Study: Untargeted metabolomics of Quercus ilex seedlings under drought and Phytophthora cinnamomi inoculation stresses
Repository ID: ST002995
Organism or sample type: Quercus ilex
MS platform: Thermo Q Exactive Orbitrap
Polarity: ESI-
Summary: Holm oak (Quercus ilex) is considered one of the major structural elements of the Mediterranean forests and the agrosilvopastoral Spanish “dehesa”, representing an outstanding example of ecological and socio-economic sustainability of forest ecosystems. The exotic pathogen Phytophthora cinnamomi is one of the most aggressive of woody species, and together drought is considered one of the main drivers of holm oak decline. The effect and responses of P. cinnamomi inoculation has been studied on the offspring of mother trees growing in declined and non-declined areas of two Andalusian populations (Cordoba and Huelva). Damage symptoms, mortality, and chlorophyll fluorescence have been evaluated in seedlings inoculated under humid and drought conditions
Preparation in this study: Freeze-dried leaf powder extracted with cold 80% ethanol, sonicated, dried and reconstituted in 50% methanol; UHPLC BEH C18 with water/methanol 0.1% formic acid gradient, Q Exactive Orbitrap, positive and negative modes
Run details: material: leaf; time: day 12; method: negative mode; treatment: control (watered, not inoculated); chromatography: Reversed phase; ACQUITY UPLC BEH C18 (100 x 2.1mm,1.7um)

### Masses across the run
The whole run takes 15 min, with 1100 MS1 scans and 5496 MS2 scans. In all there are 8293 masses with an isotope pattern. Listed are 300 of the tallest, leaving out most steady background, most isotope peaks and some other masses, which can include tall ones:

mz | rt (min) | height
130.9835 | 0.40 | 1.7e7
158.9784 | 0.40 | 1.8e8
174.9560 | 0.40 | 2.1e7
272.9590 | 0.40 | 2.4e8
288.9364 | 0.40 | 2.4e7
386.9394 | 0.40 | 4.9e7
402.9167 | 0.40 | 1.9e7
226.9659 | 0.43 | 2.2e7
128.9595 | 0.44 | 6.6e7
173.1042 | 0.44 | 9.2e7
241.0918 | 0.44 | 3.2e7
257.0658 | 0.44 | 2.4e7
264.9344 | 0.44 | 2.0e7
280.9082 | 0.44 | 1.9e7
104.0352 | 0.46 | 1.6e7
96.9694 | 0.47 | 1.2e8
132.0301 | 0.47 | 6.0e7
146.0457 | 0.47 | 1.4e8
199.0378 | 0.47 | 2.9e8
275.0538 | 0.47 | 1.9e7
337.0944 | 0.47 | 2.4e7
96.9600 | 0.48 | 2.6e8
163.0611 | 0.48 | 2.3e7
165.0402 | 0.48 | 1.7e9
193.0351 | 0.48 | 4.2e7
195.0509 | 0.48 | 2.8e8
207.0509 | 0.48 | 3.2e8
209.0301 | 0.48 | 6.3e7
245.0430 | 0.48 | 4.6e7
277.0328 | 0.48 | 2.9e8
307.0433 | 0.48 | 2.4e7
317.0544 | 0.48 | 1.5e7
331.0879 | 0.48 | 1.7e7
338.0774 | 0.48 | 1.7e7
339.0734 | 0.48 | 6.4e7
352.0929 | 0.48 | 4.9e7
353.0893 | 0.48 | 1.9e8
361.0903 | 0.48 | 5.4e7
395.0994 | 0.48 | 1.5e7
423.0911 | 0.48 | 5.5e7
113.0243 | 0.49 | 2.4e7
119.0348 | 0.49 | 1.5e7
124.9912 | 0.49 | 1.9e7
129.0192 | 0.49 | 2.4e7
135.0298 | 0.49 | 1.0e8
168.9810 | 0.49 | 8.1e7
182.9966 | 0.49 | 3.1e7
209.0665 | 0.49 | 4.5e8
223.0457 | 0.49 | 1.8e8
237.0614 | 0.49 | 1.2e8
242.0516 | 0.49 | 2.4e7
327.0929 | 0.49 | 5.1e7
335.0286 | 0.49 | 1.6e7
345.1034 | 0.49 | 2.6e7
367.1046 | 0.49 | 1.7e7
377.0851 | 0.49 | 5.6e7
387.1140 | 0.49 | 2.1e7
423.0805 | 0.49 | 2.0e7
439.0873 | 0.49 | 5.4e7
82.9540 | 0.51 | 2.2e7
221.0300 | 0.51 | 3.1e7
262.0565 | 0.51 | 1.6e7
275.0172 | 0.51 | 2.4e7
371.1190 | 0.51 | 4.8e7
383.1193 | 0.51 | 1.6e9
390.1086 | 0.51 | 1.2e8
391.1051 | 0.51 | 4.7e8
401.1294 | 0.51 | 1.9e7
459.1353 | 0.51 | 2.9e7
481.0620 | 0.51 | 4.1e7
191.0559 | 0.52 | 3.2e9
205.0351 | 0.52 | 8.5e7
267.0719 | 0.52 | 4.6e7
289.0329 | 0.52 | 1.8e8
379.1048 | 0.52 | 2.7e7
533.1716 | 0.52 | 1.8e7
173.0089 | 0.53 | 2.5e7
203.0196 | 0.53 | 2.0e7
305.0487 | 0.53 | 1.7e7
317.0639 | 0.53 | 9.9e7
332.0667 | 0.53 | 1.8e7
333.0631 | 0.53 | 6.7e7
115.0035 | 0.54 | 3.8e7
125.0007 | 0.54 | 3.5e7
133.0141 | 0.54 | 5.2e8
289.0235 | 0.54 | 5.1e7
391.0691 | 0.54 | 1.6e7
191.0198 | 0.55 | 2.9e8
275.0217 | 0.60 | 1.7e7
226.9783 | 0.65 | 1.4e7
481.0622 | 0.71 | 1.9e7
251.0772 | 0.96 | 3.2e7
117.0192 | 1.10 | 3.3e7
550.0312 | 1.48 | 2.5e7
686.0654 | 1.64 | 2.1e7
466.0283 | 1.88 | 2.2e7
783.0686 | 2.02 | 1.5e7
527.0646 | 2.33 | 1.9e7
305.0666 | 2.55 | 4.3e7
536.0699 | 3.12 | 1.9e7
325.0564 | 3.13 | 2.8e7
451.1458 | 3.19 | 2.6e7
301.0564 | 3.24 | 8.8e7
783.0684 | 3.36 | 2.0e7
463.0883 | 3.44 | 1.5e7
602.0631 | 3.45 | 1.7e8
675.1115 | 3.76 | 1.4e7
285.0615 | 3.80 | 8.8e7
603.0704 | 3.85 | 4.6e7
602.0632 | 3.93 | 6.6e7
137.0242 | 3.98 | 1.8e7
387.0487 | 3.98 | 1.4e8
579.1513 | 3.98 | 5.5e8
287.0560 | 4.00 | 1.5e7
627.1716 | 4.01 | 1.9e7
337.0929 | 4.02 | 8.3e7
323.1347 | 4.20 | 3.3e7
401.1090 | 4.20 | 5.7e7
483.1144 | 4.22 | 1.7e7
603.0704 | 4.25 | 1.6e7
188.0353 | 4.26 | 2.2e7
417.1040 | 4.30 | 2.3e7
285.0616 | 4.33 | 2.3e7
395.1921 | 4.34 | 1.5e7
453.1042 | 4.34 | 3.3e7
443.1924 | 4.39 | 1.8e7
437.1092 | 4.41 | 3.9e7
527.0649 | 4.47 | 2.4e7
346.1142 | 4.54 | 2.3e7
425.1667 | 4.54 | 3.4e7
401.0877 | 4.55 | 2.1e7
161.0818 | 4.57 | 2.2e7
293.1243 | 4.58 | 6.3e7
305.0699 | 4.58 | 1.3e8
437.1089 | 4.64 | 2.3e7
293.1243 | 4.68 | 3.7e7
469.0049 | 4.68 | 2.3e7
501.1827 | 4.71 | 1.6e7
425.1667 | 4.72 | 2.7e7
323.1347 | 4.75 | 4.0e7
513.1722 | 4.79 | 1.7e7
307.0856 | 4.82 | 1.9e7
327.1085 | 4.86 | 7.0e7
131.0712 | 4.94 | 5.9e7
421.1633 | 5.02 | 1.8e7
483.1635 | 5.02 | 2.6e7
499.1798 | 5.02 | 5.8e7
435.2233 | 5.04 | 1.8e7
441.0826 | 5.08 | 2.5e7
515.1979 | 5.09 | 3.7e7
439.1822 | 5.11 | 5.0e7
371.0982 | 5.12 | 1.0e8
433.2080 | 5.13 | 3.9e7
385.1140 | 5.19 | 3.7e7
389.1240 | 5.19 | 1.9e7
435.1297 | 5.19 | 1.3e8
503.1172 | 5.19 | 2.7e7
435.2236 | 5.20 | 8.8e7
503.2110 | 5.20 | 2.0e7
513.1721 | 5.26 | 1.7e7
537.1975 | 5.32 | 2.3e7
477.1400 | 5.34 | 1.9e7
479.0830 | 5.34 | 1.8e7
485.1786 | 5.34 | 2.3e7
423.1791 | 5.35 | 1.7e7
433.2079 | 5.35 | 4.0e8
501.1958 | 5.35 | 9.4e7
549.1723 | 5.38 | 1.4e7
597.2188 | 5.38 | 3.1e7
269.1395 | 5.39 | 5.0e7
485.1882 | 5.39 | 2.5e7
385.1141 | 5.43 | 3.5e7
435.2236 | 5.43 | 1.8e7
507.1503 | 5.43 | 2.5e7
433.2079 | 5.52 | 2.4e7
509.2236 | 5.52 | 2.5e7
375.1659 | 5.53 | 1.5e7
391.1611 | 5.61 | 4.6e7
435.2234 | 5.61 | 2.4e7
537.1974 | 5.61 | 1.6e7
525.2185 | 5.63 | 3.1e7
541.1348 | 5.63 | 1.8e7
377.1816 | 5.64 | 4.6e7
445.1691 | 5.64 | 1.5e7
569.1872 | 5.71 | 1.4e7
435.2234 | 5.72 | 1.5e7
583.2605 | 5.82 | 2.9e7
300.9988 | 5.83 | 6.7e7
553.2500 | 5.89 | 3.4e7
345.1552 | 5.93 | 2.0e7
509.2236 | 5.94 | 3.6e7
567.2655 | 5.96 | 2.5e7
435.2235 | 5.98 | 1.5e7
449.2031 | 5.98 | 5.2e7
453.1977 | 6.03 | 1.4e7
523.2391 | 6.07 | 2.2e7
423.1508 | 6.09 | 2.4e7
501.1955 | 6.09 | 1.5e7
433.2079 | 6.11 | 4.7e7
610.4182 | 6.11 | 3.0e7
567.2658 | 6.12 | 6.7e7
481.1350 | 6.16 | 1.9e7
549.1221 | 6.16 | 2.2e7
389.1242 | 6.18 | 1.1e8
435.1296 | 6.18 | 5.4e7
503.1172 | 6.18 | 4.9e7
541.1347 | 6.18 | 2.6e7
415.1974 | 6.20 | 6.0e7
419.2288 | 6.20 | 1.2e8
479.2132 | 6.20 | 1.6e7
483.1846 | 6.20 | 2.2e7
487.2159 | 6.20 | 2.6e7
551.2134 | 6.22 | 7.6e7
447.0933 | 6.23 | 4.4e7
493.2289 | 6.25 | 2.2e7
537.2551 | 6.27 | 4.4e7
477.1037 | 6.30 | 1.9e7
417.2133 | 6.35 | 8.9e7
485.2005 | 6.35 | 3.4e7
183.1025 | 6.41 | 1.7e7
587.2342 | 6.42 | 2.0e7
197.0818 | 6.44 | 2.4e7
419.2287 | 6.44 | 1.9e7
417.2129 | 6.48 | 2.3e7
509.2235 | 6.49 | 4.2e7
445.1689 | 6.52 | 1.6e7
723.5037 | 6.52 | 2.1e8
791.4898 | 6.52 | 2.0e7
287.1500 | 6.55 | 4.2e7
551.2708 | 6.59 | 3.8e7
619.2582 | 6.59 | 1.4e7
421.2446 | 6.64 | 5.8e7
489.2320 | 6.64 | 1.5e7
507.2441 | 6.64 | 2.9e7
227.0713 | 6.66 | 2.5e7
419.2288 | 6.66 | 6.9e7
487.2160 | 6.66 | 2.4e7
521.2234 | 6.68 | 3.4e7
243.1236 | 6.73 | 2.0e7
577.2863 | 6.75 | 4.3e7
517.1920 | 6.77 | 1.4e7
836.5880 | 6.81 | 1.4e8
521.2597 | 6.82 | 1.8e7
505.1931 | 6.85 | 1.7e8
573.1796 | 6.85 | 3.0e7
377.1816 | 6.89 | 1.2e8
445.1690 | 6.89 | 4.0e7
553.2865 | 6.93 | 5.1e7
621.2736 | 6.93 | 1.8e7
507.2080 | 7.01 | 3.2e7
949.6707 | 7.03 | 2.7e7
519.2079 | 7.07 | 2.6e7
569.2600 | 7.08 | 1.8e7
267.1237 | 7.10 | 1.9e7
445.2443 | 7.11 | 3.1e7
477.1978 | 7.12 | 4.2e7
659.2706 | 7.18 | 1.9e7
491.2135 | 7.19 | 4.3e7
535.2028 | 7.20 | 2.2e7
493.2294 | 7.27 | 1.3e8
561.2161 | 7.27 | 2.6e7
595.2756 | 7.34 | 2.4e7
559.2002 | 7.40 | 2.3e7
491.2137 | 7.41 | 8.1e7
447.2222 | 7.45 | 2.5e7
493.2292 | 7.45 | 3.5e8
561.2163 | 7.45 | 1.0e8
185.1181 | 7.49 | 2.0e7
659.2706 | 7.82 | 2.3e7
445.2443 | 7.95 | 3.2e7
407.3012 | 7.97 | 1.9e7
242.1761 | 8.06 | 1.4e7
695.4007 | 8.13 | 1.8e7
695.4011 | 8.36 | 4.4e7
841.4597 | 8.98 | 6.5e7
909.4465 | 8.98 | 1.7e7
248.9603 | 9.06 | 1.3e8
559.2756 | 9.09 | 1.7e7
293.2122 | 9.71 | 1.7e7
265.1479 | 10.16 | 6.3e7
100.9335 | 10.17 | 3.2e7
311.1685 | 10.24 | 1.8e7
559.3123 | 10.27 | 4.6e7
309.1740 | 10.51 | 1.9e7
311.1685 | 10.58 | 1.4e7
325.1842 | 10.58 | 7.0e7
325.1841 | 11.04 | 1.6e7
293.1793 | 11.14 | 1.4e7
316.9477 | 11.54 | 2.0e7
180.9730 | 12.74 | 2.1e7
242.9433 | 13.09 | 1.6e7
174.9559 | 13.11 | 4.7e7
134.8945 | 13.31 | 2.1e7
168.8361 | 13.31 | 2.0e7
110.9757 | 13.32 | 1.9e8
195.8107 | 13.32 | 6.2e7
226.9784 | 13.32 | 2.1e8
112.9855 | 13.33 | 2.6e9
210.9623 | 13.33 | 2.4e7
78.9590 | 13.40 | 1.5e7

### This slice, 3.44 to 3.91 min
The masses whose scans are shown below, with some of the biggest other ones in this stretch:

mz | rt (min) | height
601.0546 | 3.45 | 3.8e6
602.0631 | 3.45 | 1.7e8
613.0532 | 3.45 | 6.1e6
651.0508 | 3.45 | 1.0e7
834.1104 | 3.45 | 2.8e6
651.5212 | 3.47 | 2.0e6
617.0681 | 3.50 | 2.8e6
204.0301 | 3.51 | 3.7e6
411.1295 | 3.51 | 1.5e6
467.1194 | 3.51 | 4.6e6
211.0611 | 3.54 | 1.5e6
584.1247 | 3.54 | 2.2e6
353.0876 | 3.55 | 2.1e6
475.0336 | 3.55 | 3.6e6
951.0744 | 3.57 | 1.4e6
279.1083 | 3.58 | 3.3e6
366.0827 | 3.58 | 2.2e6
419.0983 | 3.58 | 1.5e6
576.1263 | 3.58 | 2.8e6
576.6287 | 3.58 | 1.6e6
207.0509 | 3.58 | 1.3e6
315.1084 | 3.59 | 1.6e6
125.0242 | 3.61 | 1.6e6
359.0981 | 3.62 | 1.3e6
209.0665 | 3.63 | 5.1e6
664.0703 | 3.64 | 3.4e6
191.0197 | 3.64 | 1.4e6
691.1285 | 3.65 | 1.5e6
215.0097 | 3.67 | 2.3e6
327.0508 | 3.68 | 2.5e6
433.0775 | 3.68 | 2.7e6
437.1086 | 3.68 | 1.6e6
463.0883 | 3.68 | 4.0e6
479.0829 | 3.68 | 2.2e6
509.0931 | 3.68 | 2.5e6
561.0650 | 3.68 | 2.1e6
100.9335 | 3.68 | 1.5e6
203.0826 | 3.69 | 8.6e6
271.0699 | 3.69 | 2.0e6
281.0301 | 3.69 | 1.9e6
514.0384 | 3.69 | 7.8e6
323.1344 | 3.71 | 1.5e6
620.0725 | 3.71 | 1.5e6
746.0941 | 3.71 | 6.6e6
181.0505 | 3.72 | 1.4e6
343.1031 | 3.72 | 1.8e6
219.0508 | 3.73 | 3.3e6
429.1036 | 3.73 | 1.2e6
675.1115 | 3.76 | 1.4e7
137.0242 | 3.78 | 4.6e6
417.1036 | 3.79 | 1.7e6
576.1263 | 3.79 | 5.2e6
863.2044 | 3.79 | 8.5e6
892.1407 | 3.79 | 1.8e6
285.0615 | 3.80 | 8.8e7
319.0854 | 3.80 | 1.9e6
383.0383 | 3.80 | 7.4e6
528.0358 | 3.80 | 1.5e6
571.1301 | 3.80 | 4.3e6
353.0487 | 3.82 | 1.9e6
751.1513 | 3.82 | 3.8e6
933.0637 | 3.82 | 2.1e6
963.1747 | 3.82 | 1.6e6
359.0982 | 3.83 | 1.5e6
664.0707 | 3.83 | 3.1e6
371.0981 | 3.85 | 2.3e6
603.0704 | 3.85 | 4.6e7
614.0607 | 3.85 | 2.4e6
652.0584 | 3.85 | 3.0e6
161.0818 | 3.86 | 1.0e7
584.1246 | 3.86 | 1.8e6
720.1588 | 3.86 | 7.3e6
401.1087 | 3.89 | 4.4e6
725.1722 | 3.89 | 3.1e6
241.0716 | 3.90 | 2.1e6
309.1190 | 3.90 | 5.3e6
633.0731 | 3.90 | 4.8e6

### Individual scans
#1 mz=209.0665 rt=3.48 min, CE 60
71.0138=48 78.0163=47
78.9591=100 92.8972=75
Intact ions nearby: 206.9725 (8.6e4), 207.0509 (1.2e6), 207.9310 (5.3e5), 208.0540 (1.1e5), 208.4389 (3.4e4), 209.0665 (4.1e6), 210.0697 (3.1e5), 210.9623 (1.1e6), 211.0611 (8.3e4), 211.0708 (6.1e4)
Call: Tentative composition C7H13O7-. Much of the strong signal is not assigned to this ion.

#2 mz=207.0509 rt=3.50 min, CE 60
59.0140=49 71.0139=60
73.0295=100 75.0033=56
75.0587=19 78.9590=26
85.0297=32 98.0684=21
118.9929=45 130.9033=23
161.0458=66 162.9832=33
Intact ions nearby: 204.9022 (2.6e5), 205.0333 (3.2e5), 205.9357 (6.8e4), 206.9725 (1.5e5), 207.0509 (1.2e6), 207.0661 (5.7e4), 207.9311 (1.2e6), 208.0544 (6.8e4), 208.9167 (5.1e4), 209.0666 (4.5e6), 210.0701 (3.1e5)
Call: The ion is C7H11O7-.
Peak formulas, by exact mass:
- 161.0458 = C6H9O5- (loss of CH2O2)
- 85.0297 = C4H5O2-
- 73.0295 = C3H5O2-
- 71.0139 = C3H3O2-
- 59.0140 = C2H3O2-

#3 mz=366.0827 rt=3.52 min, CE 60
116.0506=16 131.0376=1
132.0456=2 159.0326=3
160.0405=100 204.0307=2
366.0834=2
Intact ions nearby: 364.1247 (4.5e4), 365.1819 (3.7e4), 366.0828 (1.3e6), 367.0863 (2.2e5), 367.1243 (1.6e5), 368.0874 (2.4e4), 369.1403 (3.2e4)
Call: Ion C16H16NO9-, likely [M-H]- of C16H17NO9; structure open.
Chance of each structure for C16H17NO9 [M-H]-:
- Xanthurenate-8-O-glucoside, O=C(O)c1cc(O)c2cccc(OC3OC(CO)C(O)C(O)C3O)c2n1: 0.35
- Zeanoside B, O=C(O)c1cc(=O)[nH]c2c(OC3OC(CO)C(O)C(O)C3O)cccc12: 0.16
- O=C(O)c1cc(OC2OC(CO)C(O)C(O)C2O)nc2c(O)cccc12 (in silico): 0.03
- other: 0.46
Peak formulas, by exact mass:
- 366.0834 = precursor
- 160.0405 = C9H6NO2-
- 116.0506 = C8H6N-

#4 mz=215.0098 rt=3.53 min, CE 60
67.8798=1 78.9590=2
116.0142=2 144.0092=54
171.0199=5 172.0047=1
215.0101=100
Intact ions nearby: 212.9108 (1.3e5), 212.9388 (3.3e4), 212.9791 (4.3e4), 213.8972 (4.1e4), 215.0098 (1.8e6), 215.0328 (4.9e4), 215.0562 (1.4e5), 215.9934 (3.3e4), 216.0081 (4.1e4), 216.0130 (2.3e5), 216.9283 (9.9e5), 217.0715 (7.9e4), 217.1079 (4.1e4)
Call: Ion C10H3N2O4-, likely [M-H]- of C10H4N2O4; structure open.
Chance of each structure for C10H4N2O4 [M-H]-:
- pyrrolo[3,4-f]isoindole-1,3,5,7-tetrone, O=c1[nH]c(=O)c2cc3c(=O)[nH]c(=O)c3cc12: 0.49
- pyrrolo[3,4-e]isoindole-1,3,6,8-tetrone, O=c1[nH]c(=O)c2c1ccc1c(=O)[nH]c(=O)c12: 0.11
- 3,5-diiminofuro[3,4-f][2]benzofuran-1,7-dione, N=c1oc(=O)c2cc3c(=O)oc(=N)c3cc12: 0.04
- other: 0.36

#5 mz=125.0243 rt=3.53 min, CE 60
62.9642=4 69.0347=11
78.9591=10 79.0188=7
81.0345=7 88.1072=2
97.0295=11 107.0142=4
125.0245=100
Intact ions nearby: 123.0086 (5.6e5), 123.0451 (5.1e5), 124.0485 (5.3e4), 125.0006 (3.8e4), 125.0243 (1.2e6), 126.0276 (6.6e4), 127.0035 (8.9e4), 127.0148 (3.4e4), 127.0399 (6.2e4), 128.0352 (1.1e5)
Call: The ion is C6H5O3-. Likely class: Phenols.
Peak formulas, by exact mass:
- 125.0245 = precursor
- 97.0295 = C5H5O2- (loss of CO)
- 81.0345 = C5H5O- (loss of CO2)
- 79.0188 = C5H3O- (loss of CH2O2)
- 69.0347 = C4H5O- (loss of C2O2)

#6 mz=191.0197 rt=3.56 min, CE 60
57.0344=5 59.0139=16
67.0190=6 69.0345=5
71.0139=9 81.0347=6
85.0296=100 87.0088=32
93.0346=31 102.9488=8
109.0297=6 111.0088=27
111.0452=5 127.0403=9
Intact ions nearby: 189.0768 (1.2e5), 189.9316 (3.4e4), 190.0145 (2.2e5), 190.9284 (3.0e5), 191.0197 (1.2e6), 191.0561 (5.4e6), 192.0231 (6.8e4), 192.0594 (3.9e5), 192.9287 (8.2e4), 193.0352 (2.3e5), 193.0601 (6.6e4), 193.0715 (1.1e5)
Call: C6H8O7, seen as [M-H]-; assigned to Citric acid, O=C(O)CC(O)(CC(=O)O)C(=O)O. Likely class: Carboxylic acids and derivatives.
Chance of each structure for C6H8O7 [M-H]-:
- Citric acid, O=C(O)CC(O)(CC(=O)O)C(=O)O: 0.92
- other: 0.08
Peak formulas, by exact mass:
- 111.0088 = C5H3O3- (loss of CH4O4)
- 87.0088 = C3H3O3-
- 85.0296 = C4H5O2-
- 71.0139 = C3H3O2-
- 69.0345 = C4H5O-
- 67.0190 = C4H3O-
- 59.0139 = C2H3O2- acetate or sugar cross-ring ion
- 57.0344 = C3H5O-

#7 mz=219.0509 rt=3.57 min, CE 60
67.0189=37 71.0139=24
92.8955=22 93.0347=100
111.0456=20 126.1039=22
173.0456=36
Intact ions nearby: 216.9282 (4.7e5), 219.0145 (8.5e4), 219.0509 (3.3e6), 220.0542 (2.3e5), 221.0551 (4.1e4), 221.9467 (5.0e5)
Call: The ion is C8H11O7-.
Peak formulas, by exact mass:
- 173.0456 = C7H9O5- (loss of CH2O2)
- 111.0456 = C6H7O2-
- 93.0347 = C6H5O-
- 71.0139 = C3H3O2-
- 67.0189 = C4H3O-

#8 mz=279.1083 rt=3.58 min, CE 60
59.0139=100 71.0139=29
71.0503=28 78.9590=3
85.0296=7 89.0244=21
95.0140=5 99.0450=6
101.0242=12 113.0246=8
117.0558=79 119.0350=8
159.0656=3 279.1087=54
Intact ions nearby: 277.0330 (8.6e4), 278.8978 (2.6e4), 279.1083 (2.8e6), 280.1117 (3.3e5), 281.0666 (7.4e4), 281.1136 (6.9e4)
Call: Ion C11H19O8-, likely [M-H]- of C11H20O8; structure open. Likely class: Fatty Acyls.
Peak formulas, by exact mass:
- 279.1087 = precursor
- 119.0350 = C4H7O4-
- 117.0558 = C5H9O3-
- 113.0246 = C5H5O3-
- 101.0242 = C4H5O3-
- 99.0450 = C5H7O2-
- 95.0140 = C5H3O2-
- 89.0244 = C3H5O3-
- 85.0296 = C4H5O2-
- 71.0503 = C4H7O-
- 71.0139 = C3H3O2-
- 59.0139 = C2H3O2-

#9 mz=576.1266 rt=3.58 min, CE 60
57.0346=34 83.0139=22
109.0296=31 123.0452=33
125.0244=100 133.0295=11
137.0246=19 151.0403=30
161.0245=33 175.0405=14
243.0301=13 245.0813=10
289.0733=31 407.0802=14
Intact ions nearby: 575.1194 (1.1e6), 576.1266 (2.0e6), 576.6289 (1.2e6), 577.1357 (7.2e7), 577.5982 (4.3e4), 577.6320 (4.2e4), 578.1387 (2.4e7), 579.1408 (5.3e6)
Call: By mass alone: 125.0244 C6H5O3-, 123.0452 C7H7O2-, 109.0296 C6H5O2-, 83.0139 C4H3O2-, 57.0346 C3H5O-.

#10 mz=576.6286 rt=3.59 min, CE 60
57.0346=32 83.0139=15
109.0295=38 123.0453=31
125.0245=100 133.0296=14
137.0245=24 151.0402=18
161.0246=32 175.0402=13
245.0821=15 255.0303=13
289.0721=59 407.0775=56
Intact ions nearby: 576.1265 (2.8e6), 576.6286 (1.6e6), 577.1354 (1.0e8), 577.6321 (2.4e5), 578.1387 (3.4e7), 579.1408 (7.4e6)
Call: By mass alone: 125.0245 C6H5O3-, 123.0453 C7H7O2-, 109.0295 C6H5O2-, 83.0139 C4H3O2-, 57.0346 C3H5O-.

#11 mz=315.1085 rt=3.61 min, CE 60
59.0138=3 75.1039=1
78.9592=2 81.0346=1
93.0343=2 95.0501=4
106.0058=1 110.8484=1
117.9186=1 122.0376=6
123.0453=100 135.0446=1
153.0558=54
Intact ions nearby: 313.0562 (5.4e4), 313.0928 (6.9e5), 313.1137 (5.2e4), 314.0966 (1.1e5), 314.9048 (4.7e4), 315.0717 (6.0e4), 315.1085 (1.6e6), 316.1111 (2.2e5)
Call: Ion C14H19O8-, likely [M-H]- of C14H20O8; structure open. Likely class: Organooxygen compounds.
Chance of each structure for C14H20O8 [M-H]-:
- 2-Hydroxy-4-(2-hydroxyethyl)phenyl-beta-D-glucopyranoside, OCCc1ccc(OC2OC(CO)C(O)C(O)C2O)c(O)c1: 0.10
- Cimidahurinine, OCCc1ccc(O)c(OC2OC(CO)C(O)C(O)C2O)c1: 0.05
- other: 0.85
Peak formulas, by exact mass:
- 153.0558 = C8H9O3-
- 123.0453 = C7H7O2-
- 95.0501 = C6H7O-

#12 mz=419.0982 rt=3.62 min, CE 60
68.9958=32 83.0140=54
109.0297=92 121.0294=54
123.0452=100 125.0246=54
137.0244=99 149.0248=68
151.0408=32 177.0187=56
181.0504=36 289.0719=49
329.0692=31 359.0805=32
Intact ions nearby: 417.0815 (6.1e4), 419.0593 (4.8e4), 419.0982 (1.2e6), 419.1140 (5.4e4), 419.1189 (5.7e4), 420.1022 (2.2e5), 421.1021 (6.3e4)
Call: The ion is C20H19O10-. Likely class: Flavonoids.
Peak formulas, by exact mass:
- 289.0719 = C15H13O6-
- 181.0504 = C9H9O4-
- 177.0187 = C9H5O4-
- 151.0408 = C8H7O3-
- 149.0248 = C8H5O3-
- 137.0244 = C7H5O3-
- 125.0246 = C6H5O3-
- 123.0452 = C7H7O2-
- 121.0294 = C7H5O2-
- 109.0297 = C6H5O2-
- 83.0140 = C4H3O2-

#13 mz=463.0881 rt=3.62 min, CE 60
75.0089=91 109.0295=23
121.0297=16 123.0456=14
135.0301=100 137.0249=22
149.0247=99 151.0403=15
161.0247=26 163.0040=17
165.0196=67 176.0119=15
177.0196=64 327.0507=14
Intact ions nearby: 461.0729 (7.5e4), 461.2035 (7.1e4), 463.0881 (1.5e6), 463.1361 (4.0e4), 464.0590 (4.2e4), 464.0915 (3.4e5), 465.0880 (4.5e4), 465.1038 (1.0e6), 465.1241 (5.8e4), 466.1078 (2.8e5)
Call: Ion C21H19O12-, likely [M-H]- of C21H20O12; structure open.
Peak formulas, by exact mass:
- 327.0507 = C17H11O7-
- 177.0196 = C9H5O4-
- 165.0196 = C8H5O4-
- 161.0247 = C9H5O3-
- 151.0403 = C8H7O3-
- 149.0247 = C8H5O3-
- 137.0249 = C7H5O3-
- 135.0301 = C4H7O5-
- 123.0456 = C7H7O2-
- 121.0297 = C7H5O2-
- 109.0295 = C6H5O2-
- 75.0089 = C2H3O3-

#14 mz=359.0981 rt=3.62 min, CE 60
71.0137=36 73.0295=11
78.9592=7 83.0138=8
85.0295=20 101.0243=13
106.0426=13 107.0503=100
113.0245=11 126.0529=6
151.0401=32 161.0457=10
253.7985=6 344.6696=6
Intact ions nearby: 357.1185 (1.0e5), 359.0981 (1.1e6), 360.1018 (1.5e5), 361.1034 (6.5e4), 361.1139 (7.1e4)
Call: The ion is C15H19O10-.
Peak formulas, by exact mass:
- 161.0457 = C6H9O5-
- 151.0401 = C8H7O3-
- 113.0245 = C5H5O3-
- 107.0503 = C7H7O-
- 106.0426 = C7H6O-•
- 101.0243 = C4H5O3-
- 85.0295 = C4H5O2-
- 83.0138 = C4H3O2-
- 73.0295 = C3H5O2-
- 71.0137 = C3H3O2-

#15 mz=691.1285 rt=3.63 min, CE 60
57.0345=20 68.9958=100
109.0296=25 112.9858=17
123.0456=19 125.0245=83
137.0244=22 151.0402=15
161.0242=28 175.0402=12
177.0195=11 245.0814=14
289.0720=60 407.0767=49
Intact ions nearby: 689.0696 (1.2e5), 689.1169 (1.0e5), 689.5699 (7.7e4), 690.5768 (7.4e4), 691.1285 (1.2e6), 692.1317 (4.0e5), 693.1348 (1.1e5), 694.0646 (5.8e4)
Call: By mass alone: 125.0245 C6H5O3-, 123.0456 C7H7O2-, 109.0296 C6H5O2-, 57.0345 C3H5O-.

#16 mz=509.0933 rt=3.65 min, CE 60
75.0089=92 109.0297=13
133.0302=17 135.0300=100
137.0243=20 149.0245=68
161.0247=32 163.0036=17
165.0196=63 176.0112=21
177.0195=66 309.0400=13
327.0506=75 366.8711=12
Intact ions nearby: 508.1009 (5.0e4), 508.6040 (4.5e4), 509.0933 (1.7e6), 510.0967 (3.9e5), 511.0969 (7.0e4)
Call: Comes out with scan 13, and the two masses fit one molecule, C21H20O12, as [M-H]- there and [M+HCOO]- here. That would make the ion C22H21O14-.
Peak formulas, by exact mass:
- 327.0506 = C17H11O7-
- 309.0400 = C17H9O6-
- 177.0195 = C9H5O4-
- 165.0196 = C8H5O4-
- 161.0247 = C9H5O3-
- 149.0245 = C8H5O3-
- 137.0243 = C7H5O3-
- 135.0300 = C4H7O5-
- 133.0302 = C8H5O2-
- 109.0297 = C6H5O2-
- 75.0089 = C2H3O3-

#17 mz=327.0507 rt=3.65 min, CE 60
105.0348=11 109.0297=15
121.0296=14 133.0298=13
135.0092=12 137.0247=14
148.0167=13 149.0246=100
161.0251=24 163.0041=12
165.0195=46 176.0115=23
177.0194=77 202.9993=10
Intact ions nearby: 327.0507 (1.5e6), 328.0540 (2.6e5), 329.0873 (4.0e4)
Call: Comes out with scan 13, which has this ion among its fragments, so it may be a piece formed before the scan. Without that clue: The ion is C17H11O7-.
Peak formulas, by exact mass:
- 177.0194 = C9H5O4-
- 165.0195 = C8H5O4-
- 161.0251 = C9H5O3-
- 149.0246 = C8H5O3-
- 137.0247 = C7H5O3-
- 133.0298 = C8H5O2-
- 121.0296 = C7H5O2-
- 109.0297 = C6H5O2-
- 105.0348 = C7H5O-

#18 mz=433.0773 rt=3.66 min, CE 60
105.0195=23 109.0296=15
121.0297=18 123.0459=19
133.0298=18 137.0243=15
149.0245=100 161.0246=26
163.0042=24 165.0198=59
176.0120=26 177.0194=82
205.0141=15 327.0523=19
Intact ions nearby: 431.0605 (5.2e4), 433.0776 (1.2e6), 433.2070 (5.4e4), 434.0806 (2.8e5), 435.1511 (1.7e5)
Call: Ion C20H17O11-, likely [M-H]- of C20H18O11; structure open.
Peak formulas, by exact mass:
- 177.0194 = C9H5O4-
- 165.0198 = C8H5O4-
- 161.0246 = C9H5O3-
- 149.0245 = C8H5O3-
- 137.0243 = C7H5O3-
- 133.0298 = C8H5O2-
- 123.0459 = C7H7O2-
- 121.0297 = C7H5O2-
- 109.0296 = C6H5O2-
- 105.0195 = C3H5O4-

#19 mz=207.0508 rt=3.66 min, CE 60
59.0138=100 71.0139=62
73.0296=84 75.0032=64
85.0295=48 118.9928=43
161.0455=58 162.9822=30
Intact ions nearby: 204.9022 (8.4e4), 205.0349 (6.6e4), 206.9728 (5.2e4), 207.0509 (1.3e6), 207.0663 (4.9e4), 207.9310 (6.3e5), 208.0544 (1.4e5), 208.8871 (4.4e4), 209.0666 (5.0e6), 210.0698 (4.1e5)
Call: The ion is C7H11O7-.
Peak formulas, by exact mass:
- 161.0455 = C6H9O5- (loss of CH2O2)
- 85.0295 = C4H5O2-
- 73.0296 = C3H5O2-
- 71.0139 = C3H3O2-
- 59.0138 = C2H3O2-

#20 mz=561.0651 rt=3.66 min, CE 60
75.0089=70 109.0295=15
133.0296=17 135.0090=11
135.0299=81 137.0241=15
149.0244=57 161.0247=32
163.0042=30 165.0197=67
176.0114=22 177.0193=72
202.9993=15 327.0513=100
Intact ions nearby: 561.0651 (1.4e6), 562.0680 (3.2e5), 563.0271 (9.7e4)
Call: By mass alone: 137.0241 C7H5O3-, 109.0295 C6H5O2-, 75.0089 C2H3O3-.

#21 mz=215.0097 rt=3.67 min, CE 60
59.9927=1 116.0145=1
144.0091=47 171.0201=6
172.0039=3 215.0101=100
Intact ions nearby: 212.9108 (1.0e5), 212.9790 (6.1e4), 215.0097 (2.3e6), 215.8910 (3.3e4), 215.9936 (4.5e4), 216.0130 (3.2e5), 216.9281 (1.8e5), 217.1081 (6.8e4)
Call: Ion C10H3N2O4-, likely [M-H]- of C10H4N2O4; structure open.
Chance of each structure for C10H4N2O4 [M-H]-:
- pyrrolo[3,4-f]isoindole-1,3,5,7-tetrone, O=c1[nH]c(=O)c2cc3c(=O)[nH]c(=O)c3cc12: 0.49
- pyrrolo[3,4-e]isoindole-1,3,6,8-tetrone, O=c1[nH]c(=O)c2c1ccc1c(=O)[nH]c(=O)c12: 0.11
- 3,5-diiminofuro[3,4-f][2]benzofuran-1,7-dione, N=c1oc(=O)c2cc3c(=O)oc(=N)c3cc12: 0.04
- other: 0.36

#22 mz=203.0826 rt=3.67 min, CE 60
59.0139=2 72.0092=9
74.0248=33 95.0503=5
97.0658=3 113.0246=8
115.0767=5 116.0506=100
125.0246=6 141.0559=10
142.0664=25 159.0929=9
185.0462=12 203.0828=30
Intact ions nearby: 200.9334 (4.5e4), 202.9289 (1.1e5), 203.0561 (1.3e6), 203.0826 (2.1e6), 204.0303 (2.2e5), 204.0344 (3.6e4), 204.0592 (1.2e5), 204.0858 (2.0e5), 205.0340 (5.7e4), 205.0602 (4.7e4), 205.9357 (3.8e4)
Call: C11H12N2O2, seen as [M-H]-. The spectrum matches Tryptophan, NC(Cc1c[nH]c2ccccc12)C(=O)O (MSI level 2). Belongs to Organoheterocyclic compounds > Indoles and derivatives.
Peak formulas, by exact mass:
- 203.0828 = precursor
- 159.0929 = C10H11N2- (loss of CO2)
- 142.0664 = C10H8N- (loss of CH3NO2)
- 116.0506 = C8H6N- (piece *c1c[nH]c2ccccc12)
- 74.0248 = C2H4NO2- glycinate
- 72.0092 = C2H2NO2-

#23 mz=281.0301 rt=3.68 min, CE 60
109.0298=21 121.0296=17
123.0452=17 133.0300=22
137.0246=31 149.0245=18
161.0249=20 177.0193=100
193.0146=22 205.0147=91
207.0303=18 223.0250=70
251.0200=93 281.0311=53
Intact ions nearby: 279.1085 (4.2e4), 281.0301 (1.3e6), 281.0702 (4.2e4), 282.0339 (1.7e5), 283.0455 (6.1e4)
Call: Ion C12H9O8-, likely [M-H]- of C12H10O8; structure open.
Chance of each structure for C12H10O8 [M-H]-:
- O=C1c2c(O)c3c(c(O)c2C(=O)C(CO)C1O)OCO3 (in silico): 0.11
- Bikojic acid, O=c1cc(CO)oc(-c2oc(CO)cc(=O)c2O)c1O: 0.04
- O=C1C(=O)C(O)=c2c(O)c(CCO)c(O)c(O)c2=C1O (in silico): 0.04
- other: 0.81
Peak formulas, by exact mass:
- 281.0311 = precursor
- 251.0200 = C11H7O7- (loss of CH2O)
- 223.0250 = C10H7O6- (loss of C2H2O2)
- 207.0303 = C10H7O5- (loss of C2H2O3)
- 193.0146 = C9H5O5- (loss of C3H4O3)
- 177.0193 = C9H5O4-
- 161.0249 = C9H5O3-
- 149.0245 = C8H5O3-
- 137.0246 = C7H5O3-
- 133.0300 = C8H5O2-
- 121.0296 = C7H5O2-
- 109.0298 = C6H5O2-

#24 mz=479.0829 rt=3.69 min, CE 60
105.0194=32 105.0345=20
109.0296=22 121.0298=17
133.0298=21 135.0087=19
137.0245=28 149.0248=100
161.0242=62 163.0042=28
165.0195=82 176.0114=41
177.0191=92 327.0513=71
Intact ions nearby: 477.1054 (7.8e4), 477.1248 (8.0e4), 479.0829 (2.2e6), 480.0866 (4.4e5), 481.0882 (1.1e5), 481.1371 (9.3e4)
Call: Comes out with scan 18, and together they fit one molecule, C20H18O11, as [M-H]- there and [M+HCOO]- here. That would make the ion C21H19O13-.
Peak formulas, by exact mass:
- 327.0513 = C17H11O7-
- 177.0191 = C9H5O4-
- 165.0195 = C8H5O4-
- 161.0242 = C9H5O3-
- 149.0248 = C8H5O3-
- 137.0245 = C7H5O3-
- 133.0298 = C8H5O2-
- 121.0298 = C7H5O2-
- 109.0296 = C6H5O2-
- 105.0345 = C7H5O-
- 105.0194 = C3H5O4-

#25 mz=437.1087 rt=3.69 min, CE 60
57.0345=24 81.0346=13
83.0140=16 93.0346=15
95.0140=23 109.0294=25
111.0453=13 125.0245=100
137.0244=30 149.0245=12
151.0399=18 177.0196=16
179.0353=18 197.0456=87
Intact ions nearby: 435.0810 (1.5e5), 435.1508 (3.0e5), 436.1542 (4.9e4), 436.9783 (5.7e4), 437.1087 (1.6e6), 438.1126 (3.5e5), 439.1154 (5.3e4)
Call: Ion C20H21O11-, likely [M-H]- of C20H22O11; structure open.
Peak formulas, by exact mass:
- 197.0456 = C9H9O5-
- 179.0353 = C9H7O4-
- 177.0196 = C9H5O4-
- 151.0399 = C8H7O3-
- 149.0245 = C8H5O3-
- 137.0244 = C7H5O3-
- 125.0245 = C6H5O3-
- 111.0453 = C6H7O2-
- 109.0294 = C6H5O2-
- 95.0140 = C5H3O2-
- 93.0346 = C6H5O-
- 83.0140 = C4H3O2-
- 81.0346 = C5H5O-
- 57.0345 = C3H5O-

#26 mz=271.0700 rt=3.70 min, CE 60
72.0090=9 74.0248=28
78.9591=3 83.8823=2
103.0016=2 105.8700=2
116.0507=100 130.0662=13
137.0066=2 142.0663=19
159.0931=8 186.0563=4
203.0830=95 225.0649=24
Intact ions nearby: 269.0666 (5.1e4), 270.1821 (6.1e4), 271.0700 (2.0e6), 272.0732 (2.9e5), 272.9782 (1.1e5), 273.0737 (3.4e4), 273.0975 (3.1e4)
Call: Elutes with scan 22, and together they fit one molecule, C11H12N2O2, as [M-H]- there and [M-H+HCOONa]- here. That would make the ion C12H12N2NaO4-.
Peak formulas, by exact mass:
- 225.0649 = C11H10N2NaO2- (loss of CH2O2)
- 203.0830 = C11H11N2O2- (loss of CHNaO2)
- 159.0931 = C10H11N2-
- 142.0663 = C10H8N-
- 130.0662 = C9H8N-
- 116.0507 = C8H6N-
- 74.0248 = C2H4NO2-
- 72.0090 = C2H2NO2-

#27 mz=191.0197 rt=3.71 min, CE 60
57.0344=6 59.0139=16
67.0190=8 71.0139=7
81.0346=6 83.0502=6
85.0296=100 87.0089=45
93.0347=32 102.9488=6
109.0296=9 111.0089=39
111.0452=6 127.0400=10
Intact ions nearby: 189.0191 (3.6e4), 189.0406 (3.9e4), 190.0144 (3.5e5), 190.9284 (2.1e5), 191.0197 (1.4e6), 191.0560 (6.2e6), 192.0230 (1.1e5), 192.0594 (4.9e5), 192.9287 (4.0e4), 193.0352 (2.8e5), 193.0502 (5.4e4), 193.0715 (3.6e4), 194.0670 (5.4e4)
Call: [M-H]- of C6H8O7. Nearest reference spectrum Citric acid, O=C(O)CC(O)(CC(=O)O)C(=O)O; the fit is partial, so an isomer is as likely. Class: Organic acids and derivatives / Carboxylic acids and derivatives.
Peak formulas, by exact mass:
- 111.0089 = C5H3O3- (loss of CH4O4)
- 87.0089 = C3H3O3-
- 85.0296 = C4H5O2-
- 67.0190 = C4H3O-
- 59.0139 = C2H3O2-
- 57.0344 = C3H5O-

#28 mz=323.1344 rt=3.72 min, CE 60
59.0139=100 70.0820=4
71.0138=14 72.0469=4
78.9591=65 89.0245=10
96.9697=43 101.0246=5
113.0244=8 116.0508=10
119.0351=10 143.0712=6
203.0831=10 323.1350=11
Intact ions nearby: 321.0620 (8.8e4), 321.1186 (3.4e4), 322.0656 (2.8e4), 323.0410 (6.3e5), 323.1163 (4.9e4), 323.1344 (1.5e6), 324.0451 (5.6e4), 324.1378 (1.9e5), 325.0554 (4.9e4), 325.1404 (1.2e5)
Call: By mass alone: 143.0712 C7H11O3-, 119.0351 C4H7O4-, 116.0508 C8H6N-, 113.0244 C5H5O3-, 101.0246 C4H5O3-, 89.0245 C3H5O3-, 71.0138 C3H3O2-, 59.0139 C2H3O2-.

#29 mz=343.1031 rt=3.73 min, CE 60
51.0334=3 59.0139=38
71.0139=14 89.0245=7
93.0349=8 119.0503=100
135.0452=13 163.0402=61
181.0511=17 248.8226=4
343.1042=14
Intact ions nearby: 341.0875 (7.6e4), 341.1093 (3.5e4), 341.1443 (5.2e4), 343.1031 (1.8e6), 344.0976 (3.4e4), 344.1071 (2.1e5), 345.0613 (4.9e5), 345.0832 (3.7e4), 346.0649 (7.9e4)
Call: Ion C15H19O9-, likely [M-H]- of C15H20O9; structure open.
Peak formulas, by exact mass:
- 343.1042 = precursor
- 181.0511 = C9H9O4-
- 163.0402 = C9H7O3-
- 135.0452 = C8H7O2-
- 119.0503 = C8H7O-
- 93.0349 = C6H5O-
- 89.0245 = C3H5O3-
- 71.0139 = C3H3O2-
- 59.0139 = C2H3O2-

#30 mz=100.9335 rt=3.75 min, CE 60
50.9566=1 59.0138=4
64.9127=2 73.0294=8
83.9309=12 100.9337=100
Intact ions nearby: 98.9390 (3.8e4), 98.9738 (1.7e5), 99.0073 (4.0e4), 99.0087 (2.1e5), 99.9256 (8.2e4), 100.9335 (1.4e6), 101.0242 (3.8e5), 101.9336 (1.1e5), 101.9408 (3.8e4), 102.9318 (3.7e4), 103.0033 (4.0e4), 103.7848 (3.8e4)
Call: Losses from the precursor: 2 H2O to 64.9127.

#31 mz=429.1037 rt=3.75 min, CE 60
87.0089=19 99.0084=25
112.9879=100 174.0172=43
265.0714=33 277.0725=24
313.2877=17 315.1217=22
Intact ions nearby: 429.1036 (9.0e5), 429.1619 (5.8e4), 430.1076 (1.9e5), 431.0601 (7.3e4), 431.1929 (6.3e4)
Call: The ion is C18H21O12-.
Peak formulas, by exact mass:
- 277.0725 = C14H13O6-
- 265.0714 = C13H13O6-
- 174.0172 = C6H6O6-•
- 112.9879 = C4HO4-
- 99.0084 = C4H3O3-
- 87.0089 = C3H3O3-

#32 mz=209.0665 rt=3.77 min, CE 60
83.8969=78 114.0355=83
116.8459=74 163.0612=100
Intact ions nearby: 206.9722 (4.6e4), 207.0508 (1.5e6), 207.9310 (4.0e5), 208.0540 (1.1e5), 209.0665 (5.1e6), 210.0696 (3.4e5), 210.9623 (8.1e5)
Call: The ion is C7H13O7-. Much of the strong signal is not assigned to this ion.

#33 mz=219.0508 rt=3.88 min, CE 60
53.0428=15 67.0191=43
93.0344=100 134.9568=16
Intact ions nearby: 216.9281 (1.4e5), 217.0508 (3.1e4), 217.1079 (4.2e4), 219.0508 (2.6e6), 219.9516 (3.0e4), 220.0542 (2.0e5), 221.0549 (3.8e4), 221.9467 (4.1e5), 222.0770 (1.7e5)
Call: Tentative composition C8H11O7-.
Peak formulas, by exact mass:
- 93.0344 = C6H5O-
- 67.0191 = C4H3O-

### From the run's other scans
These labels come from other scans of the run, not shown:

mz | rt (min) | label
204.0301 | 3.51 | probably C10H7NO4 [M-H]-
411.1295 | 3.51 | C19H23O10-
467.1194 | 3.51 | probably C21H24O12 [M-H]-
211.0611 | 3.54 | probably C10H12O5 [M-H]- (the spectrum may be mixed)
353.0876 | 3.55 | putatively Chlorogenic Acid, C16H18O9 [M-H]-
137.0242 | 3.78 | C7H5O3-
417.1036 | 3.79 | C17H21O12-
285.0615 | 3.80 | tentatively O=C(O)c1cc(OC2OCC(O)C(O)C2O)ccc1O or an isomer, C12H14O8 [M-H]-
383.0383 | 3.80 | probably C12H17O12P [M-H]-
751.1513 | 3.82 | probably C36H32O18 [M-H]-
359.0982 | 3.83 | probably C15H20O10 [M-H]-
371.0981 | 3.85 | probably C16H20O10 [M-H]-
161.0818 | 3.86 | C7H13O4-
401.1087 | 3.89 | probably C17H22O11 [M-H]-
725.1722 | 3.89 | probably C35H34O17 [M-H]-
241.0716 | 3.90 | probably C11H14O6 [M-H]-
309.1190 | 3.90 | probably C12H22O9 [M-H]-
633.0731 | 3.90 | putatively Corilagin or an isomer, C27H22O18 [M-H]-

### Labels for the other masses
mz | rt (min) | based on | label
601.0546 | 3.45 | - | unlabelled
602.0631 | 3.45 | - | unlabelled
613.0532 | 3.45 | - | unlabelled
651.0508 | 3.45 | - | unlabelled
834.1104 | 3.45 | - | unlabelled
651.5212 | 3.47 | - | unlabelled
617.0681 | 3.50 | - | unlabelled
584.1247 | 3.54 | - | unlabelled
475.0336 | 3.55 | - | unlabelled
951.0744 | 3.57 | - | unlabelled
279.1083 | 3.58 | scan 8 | probably C11H20O8 [M-H]-
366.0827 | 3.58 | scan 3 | probably C16H17NO9 [M-H]-
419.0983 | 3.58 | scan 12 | C20H19O10-
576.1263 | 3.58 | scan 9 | unlabelled
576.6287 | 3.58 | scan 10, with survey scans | probably an isotope peak of 576.1263
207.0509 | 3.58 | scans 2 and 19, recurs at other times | C7H11O7- (perhaps background, or a peak's tail)
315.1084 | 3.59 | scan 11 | probably C14H20O8 [M-H]-
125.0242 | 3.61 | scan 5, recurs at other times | C6H5O3- (perhaps background, or a peak's tail)
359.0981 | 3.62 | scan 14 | C15H19O10-
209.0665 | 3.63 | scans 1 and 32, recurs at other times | tentatively C7H13O7- (the spectrum may be mixed) (perhaps background, or a peak's tail)
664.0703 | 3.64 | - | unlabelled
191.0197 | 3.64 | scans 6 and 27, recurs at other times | Citric acid, C6H8O7 [M-H]- (perhaps background, or a peak's tail)
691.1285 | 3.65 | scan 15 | unlabelled
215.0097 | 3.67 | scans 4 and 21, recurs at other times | probably C10H4N2O4 [M-H]- (perhaps background, or a peak's tail)
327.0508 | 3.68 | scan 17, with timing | C17H11O7-, probably an in-source fragment of the molecule that gives 463.0883 (C21H20O12)
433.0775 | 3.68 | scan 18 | probably C20H18O11 [M-H]-
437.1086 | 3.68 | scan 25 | probably C20H22O11 [M-H]-
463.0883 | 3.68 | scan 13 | probably C21H20O12 [M-H]-
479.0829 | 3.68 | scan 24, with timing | probably [M+HCOO]- of the molecule that gives 433.0775 (C20H18O11)
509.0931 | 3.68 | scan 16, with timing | probably [M+HCOO]- of the molecule that gives 463.0883 (C21H20O12)
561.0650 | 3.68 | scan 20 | unlabelled
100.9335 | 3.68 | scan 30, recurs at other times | unlabelled (perhaps background, or a peak's tail)
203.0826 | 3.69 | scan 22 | putatively Tryptophan, C11H12N2O2 [M-H]-
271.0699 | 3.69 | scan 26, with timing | probably [M-H+HCOONa]- of the molecule that gives 203.0826 (putatively Tryptophan)
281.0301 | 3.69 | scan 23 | probably C12H10O8 [M-H]-
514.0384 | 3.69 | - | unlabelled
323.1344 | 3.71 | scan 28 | unlabelled
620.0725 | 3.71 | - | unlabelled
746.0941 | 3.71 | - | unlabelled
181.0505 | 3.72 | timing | probably an in-source fragment of the molecule that gives 343.1031 (C15H20O9)
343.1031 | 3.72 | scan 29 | probably C15H20O9 [M-H]-
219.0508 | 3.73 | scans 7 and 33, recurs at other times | C8H11O7- (perhaps background, or a peak's tail)
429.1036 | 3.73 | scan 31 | C18H21O12-
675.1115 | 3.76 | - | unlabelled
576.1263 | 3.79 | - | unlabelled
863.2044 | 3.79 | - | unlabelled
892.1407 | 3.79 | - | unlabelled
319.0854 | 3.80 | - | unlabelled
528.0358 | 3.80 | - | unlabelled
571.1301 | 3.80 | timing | probably [2M-H]- of the molecule that gives 285.0615 (tentatively O=C(O)c1cc(OC2OCC(O)C(O)C2O)ccc1O or an isomer)
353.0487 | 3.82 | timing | probably [M-H+HCOONa]- of the molecule that gives 285.0615 (tentatively O=C(O)c1cc(OC2OCC(O)C(O)C2O)ccc1O or an isomer)
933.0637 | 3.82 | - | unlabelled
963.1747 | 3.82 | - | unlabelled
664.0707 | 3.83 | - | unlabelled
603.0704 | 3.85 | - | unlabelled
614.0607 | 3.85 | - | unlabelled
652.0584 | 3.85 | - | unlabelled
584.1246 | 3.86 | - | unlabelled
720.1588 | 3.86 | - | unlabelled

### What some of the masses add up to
- At 3.68 min, 3 masses probably come from one molecule, C21H20O12: 463.0883 [M-H]-, 509.0931 [M+HCOO]- and 327.0508 fragment.
- At 3.68 min, 2 masses probably come from one molecule, C20H18O11: 433.0775 [M-H]- and 479.0829 [M+HCOO]-.
- At 3.69 min, 2 masses probably come from one molecule, putatively Tryptophan (C11H12N2O2): 203.0826 [M-H]- and 271.0699 [M-H+HCOONa]-.
- At 3.72 min, 2 masses probably come from one molecule, C15H20O9: 343.1031 [M-H]- and 181.0505 fragment.
- At 3.80 min, 3 masses probably come from one molecule, tentatively O=C(O)c1cc(OC2OCC(O)C(O)C2O)ccc1O or an isomer (C12H14O8): 285.0615 [M-H]-, 353.0487 [M-H+HCOONa]- and 571.1301 [2M-H]-.